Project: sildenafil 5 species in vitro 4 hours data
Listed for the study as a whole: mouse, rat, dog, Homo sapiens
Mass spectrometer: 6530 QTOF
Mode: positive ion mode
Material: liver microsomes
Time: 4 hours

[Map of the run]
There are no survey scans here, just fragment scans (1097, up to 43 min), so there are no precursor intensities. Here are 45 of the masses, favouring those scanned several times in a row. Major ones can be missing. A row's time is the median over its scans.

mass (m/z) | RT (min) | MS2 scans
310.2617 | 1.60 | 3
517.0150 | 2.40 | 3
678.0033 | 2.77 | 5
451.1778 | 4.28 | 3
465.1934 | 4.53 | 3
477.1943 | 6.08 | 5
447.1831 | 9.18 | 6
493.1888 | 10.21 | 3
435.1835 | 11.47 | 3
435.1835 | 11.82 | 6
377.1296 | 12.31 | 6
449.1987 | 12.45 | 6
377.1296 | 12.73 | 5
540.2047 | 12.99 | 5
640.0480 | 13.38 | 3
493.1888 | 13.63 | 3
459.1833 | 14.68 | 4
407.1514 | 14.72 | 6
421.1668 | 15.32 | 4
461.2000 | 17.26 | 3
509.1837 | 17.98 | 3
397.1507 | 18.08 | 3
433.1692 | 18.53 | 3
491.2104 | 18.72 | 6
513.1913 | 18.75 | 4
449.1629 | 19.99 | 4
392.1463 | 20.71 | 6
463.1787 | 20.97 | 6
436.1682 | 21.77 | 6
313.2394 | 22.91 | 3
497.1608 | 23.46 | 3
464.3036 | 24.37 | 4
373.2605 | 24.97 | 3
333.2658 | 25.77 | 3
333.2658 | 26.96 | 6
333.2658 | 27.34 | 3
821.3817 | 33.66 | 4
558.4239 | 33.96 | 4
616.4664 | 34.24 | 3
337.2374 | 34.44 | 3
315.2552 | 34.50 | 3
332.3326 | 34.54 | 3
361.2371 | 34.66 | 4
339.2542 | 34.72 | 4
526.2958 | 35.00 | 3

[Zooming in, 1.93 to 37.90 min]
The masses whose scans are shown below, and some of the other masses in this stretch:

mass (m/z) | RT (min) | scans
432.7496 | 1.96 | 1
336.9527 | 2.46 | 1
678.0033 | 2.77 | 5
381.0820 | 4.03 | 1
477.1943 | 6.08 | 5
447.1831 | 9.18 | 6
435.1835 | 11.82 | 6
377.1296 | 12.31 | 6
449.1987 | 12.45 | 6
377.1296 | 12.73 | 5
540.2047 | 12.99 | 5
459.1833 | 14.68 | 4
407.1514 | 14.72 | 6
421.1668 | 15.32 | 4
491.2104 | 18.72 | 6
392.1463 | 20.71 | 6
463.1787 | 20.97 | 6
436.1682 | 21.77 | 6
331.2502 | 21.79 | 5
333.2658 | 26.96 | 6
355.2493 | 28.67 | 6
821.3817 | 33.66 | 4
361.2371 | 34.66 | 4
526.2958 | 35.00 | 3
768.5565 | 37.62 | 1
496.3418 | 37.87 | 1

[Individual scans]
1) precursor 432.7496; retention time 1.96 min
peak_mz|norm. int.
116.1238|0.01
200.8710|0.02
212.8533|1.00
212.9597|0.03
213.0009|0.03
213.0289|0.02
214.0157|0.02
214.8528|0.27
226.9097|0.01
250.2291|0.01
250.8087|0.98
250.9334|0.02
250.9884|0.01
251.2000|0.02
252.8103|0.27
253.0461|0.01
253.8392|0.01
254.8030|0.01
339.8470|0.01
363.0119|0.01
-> Likely inorganic or metal-containing ion.

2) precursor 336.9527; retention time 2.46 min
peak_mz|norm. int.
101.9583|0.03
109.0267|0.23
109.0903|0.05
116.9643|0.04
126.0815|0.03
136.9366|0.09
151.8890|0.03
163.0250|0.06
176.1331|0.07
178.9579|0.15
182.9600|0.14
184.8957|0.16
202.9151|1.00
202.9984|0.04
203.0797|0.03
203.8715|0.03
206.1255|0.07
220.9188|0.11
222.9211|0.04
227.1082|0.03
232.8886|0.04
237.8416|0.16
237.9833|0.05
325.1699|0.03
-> Likely inorganic or metal-containing ion.

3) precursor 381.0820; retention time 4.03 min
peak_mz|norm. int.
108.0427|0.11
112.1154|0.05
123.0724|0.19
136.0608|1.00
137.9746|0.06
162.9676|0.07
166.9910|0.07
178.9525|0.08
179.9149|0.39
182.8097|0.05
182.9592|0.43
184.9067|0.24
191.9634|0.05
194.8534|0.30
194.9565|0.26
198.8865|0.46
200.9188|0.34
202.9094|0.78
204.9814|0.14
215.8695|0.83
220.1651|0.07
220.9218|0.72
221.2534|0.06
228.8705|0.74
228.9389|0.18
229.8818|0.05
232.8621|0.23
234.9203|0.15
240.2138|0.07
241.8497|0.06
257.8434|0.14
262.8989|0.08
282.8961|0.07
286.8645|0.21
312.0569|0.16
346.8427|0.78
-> Likely inorganic or metal-containing ion.

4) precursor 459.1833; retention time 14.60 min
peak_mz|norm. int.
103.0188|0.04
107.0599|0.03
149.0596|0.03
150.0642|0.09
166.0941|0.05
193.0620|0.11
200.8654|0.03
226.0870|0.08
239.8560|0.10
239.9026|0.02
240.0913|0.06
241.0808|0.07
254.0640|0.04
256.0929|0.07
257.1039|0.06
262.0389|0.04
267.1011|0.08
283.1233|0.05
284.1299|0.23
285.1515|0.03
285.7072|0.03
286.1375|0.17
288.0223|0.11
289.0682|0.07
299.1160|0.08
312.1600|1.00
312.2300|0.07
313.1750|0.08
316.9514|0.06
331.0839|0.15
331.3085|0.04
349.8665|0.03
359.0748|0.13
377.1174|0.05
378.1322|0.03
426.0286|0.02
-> Ion formula probably C21H27N6O4S+. This scan alone may not settle the call.
Chance of each structure for C21H26N6O4S [M+H]+: CCCc1nc(C)c2c(=O)[nH]c(-c3cc(S(=O)(=O)N4C=CNCC4)ccc3OCC)nn12 (in silico): 11%; something else: 89%
Annotated peaks: 313.1750 C19H25N2S+; 289.0682 C11H9N6O4+; 286.1375 C16H20N3S+; 284.1299 C17H18NO3+; 254.0640 C15H12NOS+; 241.0808 C14H13N2S+; 240.0913 C9H14N5OS+; 193.0620 C9H9N2O3+

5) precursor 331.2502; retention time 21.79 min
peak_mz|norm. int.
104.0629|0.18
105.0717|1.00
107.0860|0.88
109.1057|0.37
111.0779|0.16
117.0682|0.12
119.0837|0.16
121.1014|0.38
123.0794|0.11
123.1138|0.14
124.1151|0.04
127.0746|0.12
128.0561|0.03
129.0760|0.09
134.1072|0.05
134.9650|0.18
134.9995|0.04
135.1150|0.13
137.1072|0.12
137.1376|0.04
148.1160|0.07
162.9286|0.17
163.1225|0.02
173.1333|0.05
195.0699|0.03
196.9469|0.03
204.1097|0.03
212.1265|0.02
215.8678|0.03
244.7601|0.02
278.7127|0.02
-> Ion formula probably C18H35O5+. This scan alone may not settle the call. Much of the strong signal is not assigned to this ion.

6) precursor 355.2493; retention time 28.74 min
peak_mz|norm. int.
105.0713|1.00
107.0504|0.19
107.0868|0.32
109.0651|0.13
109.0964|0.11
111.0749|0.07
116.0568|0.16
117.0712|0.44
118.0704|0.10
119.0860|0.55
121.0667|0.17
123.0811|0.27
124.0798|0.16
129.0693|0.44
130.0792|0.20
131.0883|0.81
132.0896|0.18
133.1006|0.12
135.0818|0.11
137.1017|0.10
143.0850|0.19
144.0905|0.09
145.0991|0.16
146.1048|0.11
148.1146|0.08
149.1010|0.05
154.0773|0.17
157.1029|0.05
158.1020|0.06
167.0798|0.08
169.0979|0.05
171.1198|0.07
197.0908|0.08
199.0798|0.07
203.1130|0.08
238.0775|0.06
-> The ion is C20H35O5+.
Annotated peaks: 135.0818 C9H11O+; 130.0792 C10H10+•; 123.0811 C8H11O+; 119.0860 C9H11+; 117.0712 C9H9+; 109.0651 C7H9O+; 107.0868 C8H11+; 107.0504 C7H7O+; 105.0713 C8H9+

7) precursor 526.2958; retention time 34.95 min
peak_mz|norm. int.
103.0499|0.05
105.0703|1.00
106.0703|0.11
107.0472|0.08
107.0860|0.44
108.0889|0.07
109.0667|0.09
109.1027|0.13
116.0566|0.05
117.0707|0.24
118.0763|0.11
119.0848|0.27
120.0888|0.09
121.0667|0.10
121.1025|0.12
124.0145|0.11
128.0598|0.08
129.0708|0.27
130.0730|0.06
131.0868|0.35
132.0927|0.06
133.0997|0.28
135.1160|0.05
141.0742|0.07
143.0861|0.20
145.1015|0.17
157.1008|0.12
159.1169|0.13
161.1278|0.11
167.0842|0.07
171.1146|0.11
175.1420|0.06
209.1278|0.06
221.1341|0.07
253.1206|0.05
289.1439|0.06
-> The ion is C27H45NO7P+.
Annotated peaks: 289.1439 C17H21O4+; 253.1206 C10H22O5P+; 221.1341 C17H17+; 167.0842 C6H16O3P+; 159.1169 C12H15+; 157.1008 C12H13+; 145.1015 C11H13+; 143.0861 C11H11+; 131.0868 C10H11+; 129.0708 C10H9+; 121.1025 C9H13+; 117.0707 C9H9+; 107.0860 C8H11+; 105.0703 C8H9+

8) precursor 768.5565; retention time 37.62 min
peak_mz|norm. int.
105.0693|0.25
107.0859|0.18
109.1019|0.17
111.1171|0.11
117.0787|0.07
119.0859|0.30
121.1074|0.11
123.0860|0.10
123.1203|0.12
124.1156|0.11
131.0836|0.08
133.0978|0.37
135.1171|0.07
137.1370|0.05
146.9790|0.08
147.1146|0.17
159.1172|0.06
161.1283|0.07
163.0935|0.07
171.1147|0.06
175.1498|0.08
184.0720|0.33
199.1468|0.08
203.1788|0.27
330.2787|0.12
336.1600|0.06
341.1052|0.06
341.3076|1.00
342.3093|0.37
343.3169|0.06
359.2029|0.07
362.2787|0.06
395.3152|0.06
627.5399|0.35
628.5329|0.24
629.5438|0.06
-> The ion is C43H79NO8P+.

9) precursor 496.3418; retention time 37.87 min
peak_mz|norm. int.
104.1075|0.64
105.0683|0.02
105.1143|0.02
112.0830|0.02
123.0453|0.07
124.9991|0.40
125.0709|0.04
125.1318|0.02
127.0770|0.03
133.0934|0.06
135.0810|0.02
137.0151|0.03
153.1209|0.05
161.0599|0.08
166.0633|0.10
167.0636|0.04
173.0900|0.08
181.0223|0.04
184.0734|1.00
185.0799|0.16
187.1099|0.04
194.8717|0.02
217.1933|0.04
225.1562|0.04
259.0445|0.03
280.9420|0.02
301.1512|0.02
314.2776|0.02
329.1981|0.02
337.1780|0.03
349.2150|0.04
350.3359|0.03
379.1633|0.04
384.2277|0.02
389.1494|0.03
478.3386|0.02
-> The ion is C24H51NO7P+.
Annotated peaks: 184.0734 C5H15NO4P+; 166.0633 C5H13NO3P+; 161.0599 C10H9O2+; 123.0453 C7H7O2+; 104.1075 C5H14NO+

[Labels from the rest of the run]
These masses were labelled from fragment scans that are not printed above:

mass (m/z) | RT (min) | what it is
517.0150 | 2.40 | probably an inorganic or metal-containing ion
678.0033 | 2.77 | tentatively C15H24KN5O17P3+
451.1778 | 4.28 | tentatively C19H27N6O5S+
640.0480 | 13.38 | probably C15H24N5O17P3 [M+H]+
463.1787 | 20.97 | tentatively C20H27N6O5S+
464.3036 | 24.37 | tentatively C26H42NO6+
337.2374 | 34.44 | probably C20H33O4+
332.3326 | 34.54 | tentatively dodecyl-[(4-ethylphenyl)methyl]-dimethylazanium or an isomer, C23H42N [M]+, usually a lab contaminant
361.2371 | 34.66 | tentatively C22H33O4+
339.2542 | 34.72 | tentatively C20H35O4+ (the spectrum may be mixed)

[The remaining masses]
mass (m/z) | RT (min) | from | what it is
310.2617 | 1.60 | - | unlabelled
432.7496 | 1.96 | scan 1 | probably an inorganic or metal-containing ion
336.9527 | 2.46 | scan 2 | probably an inorganic or metal-containing ion
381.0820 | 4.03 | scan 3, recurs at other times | probably an inorganic or metal-containing ion (perhaps background, or a peak's tail)
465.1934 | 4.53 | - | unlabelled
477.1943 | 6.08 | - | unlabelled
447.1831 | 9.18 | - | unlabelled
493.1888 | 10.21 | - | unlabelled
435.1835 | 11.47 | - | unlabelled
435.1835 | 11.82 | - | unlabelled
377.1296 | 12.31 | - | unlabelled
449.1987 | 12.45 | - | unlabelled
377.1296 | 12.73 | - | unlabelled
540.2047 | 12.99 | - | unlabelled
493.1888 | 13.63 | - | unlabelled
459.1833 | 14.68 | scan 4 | tentatively C21H27N6O4S+
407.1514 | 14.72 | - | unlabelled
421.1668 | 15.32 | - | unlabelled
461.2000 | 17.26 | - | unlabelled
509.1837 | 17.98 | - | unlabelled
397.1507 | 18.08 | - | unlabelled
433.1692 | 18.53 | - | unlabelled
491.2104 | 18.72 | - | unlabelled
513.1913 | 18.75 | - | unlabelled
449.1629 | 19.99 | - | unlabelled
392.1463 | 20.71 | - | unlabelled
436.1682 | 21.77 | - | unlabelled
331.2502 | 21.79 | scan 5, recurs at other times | tentatively C18H35O5+ (the spectrum may be mixed) (perhaps background, or a peak's tail)
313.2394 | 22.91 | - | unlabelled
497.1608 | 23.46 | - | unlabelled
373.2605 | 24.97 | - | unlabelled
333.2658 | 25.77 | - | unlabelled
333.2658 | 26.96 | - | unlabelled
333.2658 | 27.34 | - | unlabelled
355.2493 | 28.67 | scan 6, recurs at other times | C20H35O5+ (perhaps background, or a peak's tail)
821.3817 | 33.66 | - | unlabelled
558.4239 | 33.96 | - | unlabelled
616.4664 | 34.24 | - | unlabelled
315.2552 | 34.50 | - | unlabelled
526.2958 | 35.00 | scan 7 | C27H45NO7P+
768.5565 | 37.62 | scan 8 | probably C43H79NO8P+
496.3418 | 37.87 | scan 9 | C24H51NO7P+